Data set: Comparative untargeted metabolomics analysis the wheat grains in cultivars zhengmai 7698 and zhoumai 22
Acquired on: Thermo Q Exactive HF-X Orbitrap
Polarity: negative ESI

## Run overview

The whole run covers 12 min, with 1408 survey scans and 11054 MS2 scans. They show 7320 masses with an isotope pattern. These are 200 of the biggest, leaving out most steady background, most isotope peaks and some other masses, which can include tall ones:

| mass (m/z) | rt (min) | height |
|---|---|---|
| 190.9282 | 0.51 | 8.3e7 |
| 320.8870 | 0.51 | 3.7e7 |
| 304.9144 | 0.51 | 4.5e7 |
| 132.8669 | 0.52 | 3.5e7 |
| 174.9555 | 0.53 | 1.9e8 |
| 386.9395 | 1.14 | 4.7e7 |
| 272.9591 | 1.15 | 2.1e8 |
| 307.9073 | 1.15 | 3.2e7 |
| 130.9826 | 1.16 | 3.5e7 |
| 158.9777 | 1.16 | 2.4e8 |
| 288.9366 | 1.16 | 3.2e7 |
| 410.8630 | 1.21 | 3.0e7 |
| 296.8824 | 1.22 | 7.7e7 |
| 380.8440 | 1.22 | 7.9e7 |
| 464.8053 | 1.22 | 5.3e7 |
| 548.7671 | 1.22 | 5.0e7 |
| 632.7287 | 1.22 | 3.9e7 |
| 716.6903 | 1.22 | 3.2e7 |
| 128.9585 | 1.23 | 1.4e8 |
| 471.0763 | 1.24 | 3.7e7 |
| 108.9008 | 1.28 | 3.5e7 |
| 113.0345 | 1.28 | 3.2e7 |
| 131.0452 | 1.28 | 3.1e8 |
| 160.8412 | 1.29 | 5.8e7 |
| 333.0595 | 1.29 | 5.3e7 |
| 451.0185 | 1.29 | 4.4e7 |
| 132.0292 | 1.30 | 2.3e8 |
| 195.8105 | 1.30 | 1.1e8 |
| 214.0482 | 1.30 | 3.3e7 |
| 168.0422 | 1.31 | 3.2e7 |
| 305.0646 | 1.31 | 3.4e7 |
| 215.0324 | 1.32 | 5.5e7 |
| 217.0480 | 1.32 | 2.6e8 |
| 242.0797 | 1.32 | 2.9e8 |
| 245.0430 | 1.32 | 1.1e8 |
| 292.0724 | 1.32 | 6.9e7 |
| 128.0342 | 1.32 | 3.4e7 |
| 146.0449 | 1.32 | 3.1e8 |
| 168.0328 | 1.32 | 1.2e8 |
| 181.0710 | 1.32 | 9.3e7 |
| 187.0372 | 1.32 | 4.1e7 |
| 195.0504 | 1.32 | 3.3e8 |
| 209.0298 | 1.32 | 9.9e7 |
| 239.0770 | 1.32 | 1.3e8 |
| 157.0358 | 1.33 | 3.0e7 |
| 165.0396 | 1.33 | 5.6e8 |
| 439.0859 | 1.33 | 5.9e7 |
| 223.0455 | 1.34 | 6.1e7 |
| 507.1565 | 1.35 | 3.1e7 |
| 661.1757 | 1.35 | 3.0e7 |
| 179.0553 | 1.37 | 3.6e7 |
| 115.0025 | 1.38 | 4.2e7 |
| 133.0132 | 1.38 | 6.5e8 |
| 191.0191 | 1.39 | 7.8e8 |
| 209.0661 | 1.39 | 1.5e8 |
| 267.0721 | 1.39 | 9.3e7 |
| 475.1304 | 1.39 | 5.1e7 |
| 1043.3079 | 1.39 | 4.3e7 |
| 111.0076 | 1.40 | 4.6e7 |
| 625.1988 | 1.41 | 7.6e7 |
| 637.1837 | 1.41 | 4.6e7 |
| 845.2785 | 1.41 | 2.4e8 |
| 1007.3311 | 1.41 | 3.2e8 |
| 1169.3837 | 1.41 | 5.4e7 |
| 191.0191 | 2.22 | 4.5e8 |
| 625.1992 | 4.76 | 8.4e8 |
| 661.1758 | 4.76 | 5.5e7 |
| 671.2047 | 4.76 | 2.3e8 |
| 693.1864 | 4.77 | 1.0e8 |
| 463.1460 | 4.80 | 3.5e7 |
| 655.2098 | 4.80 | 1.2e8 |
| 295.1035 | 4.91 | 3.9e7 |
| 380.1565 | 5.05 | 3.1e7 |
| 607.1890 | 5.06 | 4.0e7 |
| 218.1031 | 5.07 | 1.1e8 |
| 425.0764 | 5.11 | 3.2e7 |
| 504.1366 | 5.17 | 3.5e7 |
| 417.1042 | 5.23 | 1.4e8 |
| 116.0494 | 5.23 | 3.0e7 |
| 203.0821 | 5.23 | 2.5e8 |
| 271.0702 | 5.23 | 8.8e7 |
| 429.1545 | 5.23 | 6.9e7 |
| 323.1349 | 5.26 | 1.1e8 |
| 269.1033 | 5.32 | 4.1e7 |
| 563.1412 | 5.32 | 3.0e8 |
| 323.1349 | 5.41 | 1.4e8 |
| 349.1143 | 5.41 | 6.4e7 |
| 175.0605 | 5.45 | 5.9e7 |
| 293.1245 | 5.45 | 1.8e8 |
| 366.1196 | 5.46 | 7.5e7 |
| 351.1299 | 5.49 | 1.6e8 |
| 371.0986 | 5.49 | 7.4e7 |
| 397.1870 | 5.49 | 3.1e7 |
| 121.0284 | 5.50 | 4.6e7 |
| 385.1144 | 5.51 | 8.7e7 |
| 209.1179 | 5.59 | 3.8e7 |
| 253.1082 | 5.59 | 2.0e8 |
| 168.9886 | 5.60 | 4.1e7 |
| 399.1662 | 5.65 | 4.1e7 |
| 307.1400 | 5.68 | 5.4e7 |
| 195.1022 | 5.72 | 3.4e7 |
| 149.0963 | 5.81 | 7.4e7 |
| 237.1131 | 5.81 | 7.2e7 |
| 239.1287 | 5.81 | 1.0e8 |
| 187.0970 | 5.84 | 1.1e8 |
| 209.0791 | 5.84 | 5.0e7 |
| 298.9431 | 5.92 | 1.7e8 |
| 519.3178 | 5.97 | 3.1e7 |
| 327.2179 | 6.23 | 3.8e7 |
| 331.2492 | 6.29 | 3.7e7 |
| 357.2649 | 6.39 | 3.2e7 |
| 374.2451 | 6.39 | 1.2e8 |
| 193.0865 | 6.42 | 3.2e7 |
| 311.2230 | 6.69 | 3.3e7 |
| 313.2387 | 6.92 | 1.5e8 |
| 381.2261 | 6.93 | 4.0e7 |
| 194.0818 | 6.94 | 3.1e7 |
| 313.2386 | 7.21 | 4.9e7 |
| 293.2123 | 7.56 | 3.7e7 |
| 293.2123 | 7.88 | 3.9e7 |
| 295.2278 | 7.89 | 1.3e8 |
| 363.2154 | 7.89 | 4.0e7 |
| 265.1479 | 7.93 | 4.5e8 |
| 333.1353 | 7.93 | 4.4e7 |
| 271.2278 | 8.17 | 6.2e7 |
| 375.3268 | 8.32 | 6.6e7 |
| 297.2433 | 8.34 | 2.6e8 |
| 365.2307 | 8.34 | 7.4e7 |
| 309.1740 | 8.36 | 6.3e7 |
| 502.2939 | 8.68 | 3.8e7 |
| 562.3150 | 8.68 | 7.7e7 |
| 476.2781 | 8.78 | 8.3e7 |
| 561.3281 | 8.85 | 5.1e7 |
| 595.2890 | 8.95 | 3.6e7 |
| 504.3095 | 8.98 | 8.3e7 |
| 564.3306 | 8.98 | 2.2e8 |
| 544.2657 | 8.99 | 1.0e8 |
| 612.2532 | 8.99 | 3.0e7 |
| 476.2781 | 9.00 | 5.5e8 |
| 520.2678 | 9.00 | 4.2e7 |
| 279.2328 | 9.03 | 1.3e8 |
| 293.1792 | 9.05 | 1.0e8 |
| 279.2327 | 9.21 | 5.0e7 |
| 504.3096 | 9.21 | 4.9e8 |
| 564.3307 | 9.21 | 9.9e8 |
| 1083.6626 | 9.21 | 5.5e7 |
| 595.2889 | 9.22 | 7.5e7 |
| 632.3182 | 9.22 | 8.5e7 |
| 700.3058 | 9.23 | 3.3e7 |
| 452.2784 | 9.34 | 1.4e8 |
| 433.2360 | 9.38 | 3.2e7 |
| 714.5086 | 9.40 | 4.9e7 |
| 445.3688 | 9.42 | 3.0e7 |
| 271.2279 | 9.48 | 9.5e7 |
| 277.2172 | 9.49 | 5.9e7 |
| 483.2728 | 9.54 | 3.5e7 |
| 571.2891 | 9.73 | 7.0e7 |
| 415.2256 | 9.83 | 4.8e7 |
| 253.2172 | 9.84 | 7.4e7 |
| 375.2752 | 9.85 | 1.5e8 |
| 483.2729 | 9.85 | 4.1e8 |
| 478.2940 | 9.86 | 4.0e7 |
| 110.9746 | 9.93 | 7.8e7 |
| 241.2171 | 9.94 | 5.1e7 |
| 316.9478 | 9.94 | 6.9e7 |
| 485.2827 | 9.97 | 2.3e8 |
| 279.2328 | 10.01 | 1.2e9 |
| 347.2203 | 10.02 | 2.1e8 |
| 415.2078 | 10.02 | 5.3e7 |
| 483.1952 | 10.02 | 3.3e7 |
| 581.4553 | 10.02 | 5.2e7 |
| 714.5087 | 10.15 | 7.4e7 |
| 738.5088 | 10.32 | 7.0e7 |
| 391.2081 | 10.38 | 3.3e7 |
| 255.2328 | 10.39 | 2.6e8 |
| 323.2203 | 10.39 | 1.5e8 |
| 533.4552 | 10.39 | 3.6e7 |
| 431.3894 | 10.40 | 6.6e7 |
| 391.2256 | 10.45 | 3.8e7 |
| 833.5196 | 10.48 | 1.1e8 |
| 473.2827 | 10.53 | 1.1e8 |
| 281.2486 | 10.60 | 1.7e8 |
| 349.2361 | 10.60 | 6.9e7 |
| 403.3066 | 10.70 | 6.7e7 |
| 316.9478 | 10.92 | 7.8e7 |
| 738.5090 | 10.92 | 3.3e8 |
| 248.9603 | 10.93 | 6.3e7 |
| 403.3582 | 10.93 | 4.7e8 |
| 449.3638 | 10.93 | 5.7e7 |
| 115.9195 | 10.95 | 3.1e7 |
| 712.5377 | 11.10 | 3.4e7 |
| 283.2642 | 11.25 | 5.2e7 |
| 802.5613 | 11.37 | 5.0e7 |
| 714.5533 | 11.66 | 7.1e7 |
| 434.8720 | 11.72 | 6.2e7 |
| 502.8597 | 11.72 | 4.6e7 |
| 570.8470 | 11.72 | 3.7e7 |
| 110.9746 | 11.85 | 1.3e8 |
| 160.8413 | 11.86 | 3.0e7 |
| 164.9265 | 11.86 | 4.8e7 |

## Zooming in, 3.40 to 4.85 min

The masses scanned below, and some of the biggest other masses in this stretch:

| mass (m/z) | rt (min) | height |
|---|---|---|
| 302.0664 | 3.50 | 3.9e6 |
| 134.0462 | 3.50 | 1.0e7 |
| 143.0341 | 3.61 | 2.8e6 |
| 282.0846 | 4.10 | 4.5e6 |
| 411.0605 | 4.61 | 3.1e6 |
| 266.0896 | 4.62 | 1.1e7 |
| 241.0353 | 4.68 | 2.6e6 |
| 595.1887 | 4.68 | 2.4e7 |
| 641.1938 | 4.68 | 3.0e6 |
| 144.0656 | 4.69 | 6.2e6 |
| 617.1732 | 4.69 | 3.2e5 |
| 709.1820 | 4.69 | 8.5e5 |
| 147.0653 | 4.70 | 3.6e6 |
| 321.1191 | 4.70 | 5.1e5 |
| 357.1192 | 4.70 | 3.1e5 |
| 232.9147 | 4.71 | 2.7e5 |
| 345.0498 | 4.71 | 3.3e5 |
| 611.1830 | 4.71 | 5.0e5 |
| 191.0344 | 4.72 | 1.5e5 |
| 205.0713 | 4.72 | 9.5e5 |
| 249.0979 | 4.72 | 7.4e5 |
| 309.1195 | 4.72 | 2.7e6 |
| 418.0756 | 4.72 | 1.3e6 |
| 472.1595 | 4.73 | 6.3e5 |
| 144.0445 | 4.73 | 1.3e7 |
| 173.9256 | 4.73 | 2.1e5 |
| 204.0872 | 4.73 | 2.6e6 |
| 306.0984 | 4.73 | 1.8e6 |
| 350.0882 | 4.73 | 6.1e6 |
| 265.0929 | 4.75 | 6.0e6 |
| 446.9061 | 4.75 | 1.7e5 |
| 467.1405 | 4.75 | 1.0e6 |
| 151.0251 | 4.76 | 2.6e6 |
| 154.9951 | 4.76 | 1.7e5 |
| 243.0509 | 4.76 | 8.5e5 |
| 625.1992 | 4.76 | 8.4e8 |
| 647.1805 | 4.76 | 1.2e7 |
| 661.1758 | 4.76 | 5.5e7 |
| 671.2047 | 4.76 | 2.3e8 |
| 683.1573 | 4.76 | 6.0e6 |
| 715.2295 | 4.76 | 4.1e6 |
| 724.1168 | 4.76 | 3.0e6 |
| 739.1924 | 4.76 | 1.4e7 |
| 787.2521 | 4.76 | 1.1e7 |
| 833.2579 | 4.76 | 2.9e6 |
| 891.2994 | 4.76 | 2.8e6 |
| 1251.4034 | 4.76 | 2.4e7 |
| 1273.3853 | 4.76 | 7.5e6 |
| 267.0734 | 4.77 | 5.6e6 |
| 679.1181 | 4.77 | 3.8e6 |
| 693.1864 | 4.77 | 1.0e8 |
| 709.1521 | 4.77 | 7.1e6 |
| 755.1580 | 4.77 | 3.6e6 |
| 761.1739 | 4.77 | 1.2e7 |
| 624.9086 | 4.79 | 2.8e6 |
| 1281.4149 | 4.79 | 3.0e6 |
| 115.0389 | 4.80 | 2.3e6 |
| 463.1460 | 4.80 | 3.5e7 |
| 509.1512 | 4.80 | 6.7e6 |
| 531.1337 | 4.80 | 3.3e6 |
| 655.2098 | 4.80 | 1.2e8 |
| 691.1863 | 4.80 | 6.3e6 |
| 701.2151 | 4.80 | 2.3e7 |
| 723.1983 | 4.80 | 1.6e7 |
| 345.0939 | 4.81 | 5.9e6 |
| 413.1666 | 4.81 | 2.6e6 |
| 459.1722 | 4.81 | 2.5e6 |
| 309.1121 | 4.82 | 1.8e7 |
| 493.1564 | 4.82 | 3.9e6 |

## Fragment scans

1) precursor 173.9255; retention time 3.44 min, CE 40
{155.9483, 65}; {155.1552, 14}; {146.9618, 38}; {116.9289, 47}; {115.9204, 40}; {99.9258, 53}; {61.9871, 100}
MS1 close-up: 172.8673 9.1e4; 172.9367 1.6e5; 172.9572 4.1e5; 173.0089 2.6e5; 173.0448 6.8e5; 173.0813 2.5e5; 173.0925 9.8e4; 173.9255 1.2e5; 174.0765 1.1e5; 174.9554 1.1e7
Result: Reads as inorganic or metal-containing ion. A better scan would help confirm this. Confidence 0.78. The spectrum may be mixed.

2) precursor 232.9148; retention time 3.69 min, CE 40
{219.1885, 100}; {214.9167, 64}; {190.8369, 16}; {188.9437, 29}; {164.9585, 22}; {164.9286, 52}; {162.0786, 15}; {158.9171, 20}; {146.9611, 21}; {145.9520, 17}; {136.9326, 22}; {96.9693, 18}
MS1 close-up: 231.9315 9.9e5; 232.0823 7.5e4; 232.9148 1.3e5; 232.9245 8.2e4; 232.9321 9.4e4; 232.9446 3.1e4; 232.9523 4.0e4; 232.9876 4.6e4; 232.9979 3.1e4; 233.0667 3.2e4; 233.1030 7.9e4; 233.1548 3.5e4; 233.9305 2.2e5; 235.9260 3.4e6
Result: Reads as inorganic or metal-containing ion. Confidence 0.65. The spectrum may be mixed.

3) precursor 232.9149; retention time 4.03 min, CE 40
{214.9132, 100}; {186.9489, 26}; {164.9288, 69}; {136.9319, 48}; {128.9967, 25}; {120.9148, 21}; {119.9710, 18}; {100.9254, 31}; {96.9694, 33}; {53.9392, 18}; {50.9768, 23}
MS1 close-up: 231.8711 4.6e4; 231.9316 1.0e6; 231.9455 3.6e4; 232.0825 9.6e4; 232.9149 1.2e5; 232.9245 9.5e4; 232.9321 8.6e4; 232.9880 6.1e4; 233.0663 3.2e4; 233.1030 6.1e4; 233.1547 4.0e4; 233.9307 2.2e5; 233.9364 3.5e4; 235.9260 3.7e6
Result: Reads as inorganic or metal-containing ion. Confidence 0.80. The spectrum may be mixed.

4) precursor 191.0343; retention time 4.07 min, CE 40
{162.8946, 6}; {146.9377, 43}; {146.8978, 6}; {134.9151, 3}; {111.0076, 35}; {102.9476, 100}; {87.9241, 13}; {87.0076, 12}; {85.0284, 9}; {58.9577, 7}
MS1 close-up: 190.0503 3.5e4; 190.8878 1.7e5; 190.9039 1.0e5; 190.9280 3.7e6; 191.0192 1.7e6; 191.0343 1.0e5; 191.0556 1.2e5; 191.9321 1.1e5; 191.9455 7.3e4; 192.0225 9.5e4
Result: Reads as inorganic or metal-containing ion. Confidence 0.80. The spectrum may be mixed.

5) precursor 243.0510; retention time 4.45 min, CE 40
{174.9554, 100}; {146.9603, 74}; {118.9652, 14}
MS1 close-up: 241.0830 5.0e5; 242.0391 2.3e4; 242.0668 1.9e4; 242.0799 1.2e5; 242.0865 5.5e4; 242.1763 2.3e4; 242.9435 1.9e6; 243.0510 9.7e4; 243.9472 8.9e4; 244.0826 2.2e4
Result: Reads as inorganic or metal-containing ion. Confidence 0.80. The spectrum may be mixed.

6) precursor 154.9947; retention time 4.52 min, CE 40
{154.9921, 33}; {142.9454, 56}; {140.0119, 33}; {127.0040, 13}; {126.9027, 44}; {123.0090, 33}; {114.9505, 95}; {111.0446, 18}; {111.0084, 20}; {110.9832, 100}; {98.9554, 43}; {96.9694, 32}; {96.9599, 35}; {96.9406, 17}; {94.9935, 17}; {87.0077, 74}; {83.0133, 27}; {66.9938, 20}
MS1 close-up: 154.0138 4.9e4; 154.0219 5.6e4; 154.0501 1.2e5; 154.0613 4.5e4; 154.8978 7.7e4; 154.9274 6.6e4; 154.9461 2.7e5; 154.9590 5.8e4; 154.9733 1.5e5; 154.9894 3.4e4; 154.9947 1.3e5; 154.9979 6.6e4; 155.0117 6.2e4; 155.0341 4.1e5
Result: Not annotated. The spectrum may be mixed.

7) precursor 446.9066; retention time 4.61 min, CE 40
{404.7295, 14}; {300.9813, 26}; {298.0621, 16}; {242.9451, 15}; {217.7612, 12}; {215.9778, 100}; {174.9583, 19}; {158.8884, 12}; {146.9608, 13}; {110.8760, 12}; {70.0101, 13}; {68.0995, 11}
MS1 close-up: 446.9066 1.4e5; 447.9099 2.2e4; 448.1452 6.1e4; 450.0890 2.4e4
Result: Reads as inorganic or metal-containing ion. Confidence 0.65.

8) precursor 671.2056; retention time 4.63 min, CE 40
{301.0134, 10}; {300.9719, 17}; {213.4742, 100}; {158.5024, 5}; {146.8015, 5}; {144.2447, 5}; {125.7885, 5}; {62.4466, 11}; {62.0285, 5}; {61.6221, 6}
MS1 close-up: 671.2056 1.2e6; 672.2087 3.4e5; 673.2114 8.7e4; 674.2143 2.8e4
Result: Best ion formula, uncertain: C26H39O20-. A better scan would help confirm this. Some main peaks are unassigned, so the spectrum may be mixed.

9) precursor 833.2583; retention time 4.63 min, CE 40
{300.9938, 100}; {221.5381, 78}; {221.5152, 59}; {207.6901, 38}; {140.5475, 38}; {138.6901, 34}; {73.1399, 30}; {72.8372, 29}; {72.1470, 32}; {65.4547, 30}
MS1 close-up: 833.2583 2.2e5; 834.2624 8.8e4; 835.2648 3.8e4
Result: Best ion formula, uncertain: C32H49O25-. This ion alone may not settle the call. Some main peaks are unassigned, so the spectrum may be mixed.

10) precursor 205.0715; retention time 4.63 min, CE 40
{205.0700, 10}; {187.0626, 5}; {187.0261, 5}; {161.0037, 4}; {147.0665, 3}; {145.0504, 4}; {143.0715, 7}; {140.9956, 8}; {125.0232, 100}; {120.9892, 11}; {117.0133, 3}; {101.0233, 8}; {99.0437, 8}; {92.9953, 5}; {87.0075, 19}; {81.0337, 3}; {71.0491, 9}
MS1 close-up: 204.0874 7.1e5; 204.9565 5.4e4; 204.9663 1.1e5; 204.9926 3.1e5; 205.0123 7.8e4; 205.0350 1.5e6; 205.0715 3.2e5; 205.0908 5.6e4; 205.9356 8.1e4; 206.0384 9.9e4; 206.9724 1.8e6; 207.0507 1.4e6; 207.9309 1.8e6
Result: Best ion formula, uncertain: C8H13O6-. Confidence 0.60. The spectrum may be mixed.
Peak assignments:
  71.0491 = C4H7O-
  87.0075 = C3H3O3-
  99.0437 = C5H7O2-
  101.0233 = C4H5O3-
  125.0232 = C6H5O3-
  145.0504 = C6H9O4- (C2H4O2 lost)
  205.0700 = precursor

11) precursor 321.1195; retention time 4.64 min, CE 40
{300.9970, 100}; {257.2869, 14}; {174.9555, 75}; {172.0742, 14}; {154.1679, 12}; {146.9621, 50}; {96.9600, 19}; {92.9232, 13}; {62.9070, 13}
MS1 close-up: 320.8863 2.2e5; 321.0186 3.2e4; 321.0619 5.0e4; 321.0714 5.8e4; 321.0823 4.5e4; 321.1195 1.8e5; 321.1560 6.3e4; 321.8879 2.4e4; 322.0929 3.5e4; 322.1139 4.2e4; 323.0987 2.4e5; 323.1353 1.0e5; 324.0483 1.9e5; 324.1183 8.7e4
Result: Best ion formula, uncertain: C13H21O9-. This ion alone may not settle the call. Some main peaks are unassigned, so the spectrum may be mixed. The spectrum may be mixed.

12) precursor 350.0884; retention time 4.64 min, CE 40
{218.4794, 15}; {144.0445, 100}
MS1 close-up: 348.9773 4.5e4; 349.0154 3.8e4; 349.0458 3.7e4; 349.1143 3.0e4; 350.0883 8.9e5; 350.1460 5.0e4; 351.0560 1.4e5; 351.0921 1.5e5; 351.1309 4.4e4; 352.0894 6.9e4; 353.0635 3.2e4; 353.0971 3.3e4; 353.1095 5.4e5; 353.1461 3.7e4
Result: Best ion formula, uncertain: C16H16NO8-. Confidence 0.79.
Peak assignments:
  144.0445 = C9H6NO-

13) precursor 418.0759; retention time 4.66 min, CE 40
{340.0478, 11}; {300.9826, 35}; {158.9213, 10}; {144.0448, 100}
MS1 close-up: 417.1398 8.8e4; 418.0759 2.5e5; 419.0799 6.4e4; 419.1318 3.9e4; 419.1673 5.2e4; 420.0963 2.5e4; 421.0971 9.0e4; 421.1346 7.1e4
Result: Best ion formula, uncertain: C17H17NNaO10-. This ion alone may not settle the call. Confidence 0.73.
Peak assignments:
  144.0448 = C9H6NO-

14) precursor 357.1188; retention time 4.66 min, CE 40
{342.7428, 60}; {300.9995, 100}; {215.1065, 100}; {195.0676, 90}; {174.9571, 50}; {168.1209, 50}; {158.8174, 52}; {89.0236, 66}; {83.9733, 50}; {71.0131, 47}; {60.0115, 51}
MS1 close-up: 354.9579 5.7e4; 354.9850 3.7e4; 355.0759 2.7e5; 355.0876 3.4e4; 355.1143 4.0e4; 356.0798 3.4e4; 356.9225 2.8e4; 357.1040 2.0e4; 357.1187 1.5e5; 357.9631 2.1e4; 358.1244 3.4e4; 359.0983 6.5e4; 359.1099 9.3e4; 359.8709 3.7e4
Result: The ion is C16H21O9-. A better scan would help confirm this. Some main peaks are unassigned, so the spectrum may be mixed.

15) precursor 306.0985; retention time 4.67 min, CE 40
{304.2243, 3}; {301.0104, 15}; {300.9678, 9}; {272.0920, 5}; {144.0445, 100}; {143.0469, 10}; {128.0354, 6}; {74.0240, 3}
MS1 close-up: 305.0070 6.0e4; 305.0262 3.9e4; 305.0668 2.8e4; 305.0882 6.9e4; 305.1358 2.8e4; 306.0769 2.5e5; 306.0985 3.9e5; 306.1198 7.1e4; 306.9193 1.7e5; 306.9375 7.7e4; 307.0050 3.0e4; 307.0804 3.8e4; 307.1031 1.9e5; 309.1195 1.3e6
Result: Precursor loses C6H10O5 to 144.0445.

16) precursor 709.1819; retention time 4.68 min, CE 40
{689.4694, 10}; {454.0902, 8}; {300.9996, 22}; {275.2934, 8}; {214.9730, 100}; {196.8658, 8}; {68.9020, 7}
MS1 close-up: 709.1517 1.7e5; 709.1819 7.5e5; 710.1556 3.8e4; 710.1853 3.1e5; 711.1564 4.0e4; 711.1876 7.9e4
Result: The ion is C26H36F3O19-. This ion alone may not settle the call. Some main peaks are unassigned, so the spectrum may be mixed.

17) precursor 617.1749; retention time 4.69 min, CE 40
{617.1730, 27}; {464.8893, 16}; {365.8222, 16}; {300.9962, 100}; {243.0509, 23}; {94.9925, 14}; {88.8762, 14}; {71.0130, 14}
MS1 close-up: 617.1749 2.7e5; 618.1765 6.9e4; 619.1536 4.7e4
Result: No confident match or formula.

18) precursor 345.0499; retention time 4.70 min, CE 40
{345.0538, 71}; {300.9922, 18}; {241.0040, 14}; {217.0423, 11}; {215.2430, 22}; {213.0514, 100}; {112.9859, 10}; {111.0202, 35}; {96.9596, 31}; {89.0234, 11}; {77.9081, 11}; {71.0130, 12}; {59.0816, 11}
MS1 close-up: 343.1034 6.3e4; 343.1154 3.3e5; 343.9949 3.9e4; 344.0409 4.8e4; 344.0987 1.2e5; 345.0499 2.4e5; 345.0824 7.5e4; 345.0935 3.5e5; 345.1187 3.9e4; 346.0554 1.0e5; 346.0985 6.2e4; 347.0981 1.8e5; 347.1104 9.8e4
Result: Unassigned. The spectrum may be mixed.

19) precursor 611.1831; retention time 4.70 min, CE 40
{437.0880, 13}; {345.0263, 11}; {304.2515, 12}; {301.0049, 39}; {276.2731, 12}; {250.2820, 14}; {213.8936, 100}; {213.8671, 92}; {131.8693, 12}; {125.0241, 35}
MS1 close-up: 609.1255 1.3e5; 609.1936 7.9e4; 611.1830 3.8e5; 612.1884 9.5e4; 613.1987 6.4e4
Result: Best ion formula, uncertain: C24H35O18-. Some main peaks are unassigned, so the spectrum may be mixed.

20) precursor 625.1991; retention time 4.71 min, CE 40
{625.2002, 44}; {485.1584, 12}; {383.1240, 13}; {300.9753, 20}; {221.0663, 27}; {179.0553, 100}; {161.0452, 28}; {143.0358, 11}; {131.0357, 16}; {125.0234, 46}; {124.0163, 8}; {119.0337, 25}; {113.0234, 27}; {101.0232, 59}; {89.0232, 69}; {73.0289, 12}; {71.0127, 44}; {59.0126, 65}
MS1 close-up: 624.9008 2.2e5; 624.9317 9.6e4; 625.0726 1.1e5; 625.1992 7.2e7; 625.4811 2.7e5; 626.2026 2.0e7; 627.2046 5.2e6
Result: Appears at about the same time as scan 8, and the two masses fit one molecule, C25H38O18, as [M+HCOO]- there and [M-H]- here. Tentatively COc1ccc(OC2OC(COC3OC(COC4OC(CO)C(O)C(O)C4O)C(O)C(O)C3O)C(O)C(O)C2O)cc1O or a related isomer (C25H38O18, [M-H]-). Confidence 0.51.
Peak assignments:
  59.0126 = C2H3O2-
  71.0127 = C3H3O2-
  73.0289 = C3H5O2-
  89.0232 = C3H5O3-
  101.0232 = C4H5O3-
  113.0234 = C5H5O3-
  119.0337 = C4H7O4-
  125.0234 = C6H5O3-
  161.0452 = C6H9O5-
  179.0553 = C6H11O6-
  625.2002 = precursor

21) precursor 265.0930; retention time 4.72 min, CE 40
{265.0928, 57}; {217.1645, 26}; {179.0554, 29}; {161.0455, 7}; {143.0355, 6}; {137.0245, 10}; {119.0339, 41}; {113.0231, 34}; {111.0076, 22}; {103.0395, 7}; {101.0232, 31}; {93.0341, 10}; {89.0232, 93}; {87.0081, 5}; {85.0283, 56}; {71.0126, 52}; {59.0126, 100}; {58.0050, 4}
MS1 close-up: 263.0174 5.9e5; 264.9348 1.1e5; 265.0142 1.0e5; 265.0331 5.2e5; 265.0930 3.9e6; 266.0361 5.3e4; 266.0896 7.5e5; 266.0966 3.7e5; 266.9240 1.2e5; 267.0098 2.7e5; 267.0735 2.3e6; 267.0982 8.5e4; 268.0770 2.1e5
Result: Precursor loses C6H10O4 to 119.0339, C6H12O6 to 85.0283.

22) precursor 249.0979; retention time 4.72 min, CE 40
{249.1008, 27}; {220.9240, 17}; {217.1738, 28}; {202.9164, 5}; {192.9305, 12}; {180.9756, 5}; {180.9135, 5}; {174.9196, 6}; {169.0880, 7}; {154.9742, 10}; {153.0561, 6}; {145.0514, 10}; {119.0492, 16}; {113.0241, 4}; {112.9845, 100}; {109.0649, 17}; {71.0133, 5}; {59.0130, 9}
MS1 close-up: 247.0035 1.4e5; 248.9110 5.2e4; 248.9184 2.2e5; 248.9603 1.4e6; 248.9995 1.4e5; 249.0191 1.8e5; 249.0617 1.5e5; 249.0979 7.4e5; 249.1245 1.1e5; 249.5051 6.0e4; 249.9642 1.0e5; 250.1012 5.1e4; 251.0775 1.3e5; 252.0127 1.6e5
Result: Reads as inorganic or metal-containing ion. Confidence 0.80. The spectrum may be mixed.

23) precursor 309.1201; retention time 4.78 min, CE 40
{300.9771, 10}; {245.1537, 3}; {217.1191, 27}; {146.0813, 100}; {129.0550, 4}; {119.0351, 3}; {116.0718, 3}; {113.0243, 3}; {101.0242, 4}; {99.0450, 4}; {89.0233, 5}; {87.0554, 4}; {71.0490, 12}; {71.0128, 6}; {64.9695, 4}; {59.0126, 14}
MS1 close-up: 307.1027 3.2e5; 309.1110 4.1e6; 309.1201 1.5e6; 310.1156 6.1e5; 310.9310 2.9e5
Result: Tentative formulas, best first: C13H17N4O5- 0.36. The spectrum may be mixed.

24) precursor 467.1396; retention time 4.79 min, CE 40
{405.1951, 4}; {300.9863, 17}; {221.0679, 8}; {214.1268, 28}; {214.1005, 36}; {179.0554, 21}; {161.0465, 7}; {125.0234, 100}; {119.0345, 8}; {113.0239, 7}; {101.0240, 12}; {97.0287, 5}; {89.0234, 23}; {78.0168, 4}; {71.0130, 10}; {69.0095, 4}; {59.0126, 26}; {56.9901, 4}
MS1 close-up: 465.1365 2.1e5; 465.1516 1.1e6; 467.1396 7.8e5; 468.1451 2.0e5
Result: Ion C18H27O14-, likely [M-H]- of C18H28O14; structure open. Confidence 0.83.
Peak assignments:
  59.0126 = C2H3O2-
  71.0130 = C3H3O2-
  89.0234 = C3H5O3-
  97.0287 = C5H5O2-
  101.0240 = C4H5O3-
  113.0239 = C5H5O3-
  119.0345 = C4H7O4-
  125.0234 = C6H5O3-
  179.0554 = C6H11O6-

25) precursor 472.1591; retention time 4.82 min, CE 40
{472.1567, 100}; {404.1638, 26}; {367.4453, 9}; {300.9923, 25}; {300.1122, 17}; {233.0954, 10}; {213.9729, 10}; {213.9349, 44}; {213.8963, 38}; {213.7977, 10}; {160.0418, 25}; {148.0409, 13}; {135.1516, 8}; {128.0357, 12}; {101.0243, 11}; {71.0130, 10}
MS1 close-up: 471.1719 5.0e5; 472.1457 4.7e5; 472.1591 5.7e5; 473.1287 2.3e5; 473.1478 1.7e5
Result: No confident match or formula.

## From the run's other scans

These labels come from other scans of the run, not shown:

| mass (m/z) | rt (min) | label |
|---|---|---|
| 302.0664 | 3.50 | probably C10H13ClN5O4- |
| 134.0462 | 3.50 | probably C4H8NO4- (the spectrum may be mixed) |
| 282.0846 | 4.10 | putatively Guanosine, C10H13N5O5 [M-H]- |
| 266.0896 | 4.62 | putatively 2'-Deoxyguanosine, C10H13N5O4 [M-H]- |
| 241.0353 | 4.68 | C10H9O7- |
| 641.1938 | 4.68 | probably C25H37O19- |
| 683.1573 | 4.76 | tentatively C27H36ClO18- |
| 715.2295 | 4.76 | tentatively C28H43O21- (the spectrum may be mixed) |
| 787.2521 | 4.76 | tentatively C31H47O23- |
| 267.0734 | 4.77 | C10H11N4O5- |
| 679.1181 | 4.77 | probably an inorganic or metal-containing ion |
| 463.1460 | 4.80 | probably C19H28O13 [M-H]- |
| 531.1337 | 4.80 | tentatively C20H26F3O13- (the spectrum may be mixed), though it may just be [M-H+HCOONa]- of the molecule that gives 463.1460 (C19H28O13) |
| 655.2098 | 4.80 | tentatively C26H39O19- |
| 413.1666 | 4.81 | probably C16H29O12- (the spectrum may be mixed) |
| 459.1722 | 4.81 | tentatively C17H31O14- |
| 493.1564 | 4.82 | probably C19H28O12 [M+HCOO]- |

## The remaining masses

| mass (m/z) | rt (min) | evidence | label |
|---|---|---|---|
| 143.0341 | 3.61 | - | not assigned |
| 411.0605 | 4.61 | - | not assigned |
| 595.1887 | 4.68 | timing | probably [M-H]- of the molecule that gives 641.1938 (C24H36O17) |
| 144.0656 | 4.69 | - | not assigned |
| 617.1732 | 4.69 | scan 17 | not assigned |
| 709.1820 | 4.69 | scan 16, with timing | probably C26H36F3O19- (the spectrum may be mixed), though it may just be [M+HCOO+HCOONa]- of the molecule that gives 641.1938 (C24H36O17) |
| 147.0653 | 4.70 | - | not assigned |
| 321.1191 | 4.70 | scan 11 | tentatively C13H21O9- (the spectrum may be mixed) |
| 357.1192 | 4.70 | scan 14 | probably C16H21O9- (the spectrum may be mixed) |
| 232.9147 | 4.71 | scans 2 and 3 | probably an inorganic or metal-containing ion |
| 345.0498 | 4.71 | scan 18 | not assigned |
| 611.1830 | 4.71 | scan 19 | tentatively C24H35O18- (the spectrum may be mixed) |
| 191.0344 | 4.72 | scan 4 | probably an inorganic or metal-containing ion |
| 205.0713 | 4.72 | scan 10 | tentatively C8H13O6- (the spectrum may be mixed) |
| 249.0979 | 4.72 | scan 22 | probably an inorganic or metal-containing ion |
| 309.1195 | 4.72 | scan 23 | not assigned |
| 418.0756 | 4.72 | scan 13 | tentatively C17H17NNaO10- |
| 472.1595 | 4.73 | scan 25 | not assigned |
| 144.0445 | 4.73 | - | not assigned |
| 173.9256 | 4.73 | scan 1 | probably an inorganic or metal-containing ion |
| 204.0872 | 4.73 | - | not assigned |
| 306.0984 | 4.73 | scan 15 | not assigned |
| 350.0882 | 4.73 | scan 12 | tentatively C16H16NO8- |
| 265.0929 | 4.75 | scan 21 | not assigned |
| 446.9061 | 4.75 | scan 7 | probably an inorganic or metal-containing ion |
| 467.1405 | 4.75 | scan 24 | probably C18H28O14 [M-H]- |
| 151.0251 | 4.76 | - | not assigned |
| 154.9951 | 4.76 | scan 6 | not assigned |
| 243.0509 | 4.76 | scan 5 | probably an inorganic or metal-containing ion |
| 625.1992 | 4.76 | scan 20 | tentatively COc1ccc(OC2OC(COC3OC(COC4OC(CO)C(O)C(O)C4O)C(O)C(O)C3O)C(O)C(O)C2O)cc1O or an isomer, C25H38O18 [M-H]- |
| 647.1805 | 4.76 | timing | probably [M+Na-2H]- of the molecule that gives 625.1992 (C25H38O18) |
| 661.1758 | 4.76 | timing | probably [M+Cl]- of the molecule that gives 625.1992 (C25H38O18) |
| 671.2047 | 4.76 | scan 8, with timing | probably [M+HCOO]- of the molecule that gives 625.1992 (C25H38O18) |
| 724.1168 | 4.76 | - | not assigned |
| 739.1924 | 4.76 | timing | probably [M+CF3COO]- of the molecule that gives 625.1992 (C25H38O18) |
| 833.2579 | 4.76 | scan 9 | tentatively C32H49O25- (the spectrum may be mixed) |
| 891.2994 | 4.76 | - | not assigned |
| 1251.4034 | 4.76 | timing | probably [2M-H]- of the molecule that gives 625.1992 (C25H38O18) |
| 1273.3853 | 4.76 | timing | probably [2M+Na-2H]- of the molecule that gives 625.1992 (C25H38O18) |
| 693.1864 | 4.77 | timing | probably [M-H+HCOONa]- of the molecule that gives 625.1992 (C25H38O18) |
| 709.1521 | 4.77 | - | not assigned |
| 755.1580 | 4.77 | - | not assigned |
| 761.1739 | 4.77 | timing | probably [M+CF3COO]- of the molecule that gives 683.1573 (tentatively C27H36O18) |
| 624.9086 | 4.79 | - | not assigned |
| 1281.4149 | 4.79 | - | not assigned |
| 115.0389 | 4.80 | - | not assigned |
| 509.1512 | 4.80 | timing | probably [M+HCOO]- of the molecule that gives 463.1460 (C19H28O13) |
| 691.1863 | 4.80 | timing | probably [M+Cl]- of the molecule that gives 655.2098 (tentatively C26H40O19) |
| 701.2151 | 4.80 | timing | probably [M+HCOO]- of the molecule that gives 655.2098 (tentatively C26H40O19) |
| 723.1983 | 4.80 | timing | probably [M-H+HCOONa]- of the molecule that gives 655.2098 (tentatively C26H40O19) |
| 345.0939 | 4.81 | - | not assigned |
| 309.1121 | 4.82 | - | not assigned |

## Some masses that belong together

- At 4.68 min, 2 masses probably come from one molecule, C24H36O17: 641.1938 [M+HCOO]- and 595.1887 [M-H]-.
- At 4.76 min, 8 masses probably come from one molecule, tentatively COc1ccc(OC2OC(COC3OC(COC4OC(CO)C(O)C(O)C4O)C(O)C(O)C3O)C(O)C(O)C2O)cc1O or an isomer (C25H38O18): 625.1992 [M-H]-, 671.2047 [M+HCOO]-, 661.1758 [M+Cl]-, 647.1805 [M+Na-2H]-, 693.1864 [M-H+HCOONa]-, 739.1924 [M+CF3COO]-, 1251.4034 [2M-H]- and 1273.3853 [2M+Na-2H]-.
- At 4.76 min, 2 masses probably come from one molecule, C27H36O18: 683.1573 [M+Cl]- and 761.1739 [M+CF3COO]-.
- At 4.80 min, 2 masses probably come from one molecule, C19H28O13: 463.1460 [M-H]- and 509.1512 [M+HCOO]-.
- At 4.80 min, 4 masses probably come from one molecule, C26H40O19: 655.2098 [M-H]-, 701.2151 [M+HCOO]-, 691.1863 [M+Cl]- and 723.1983 [M-H+HCOONa]-.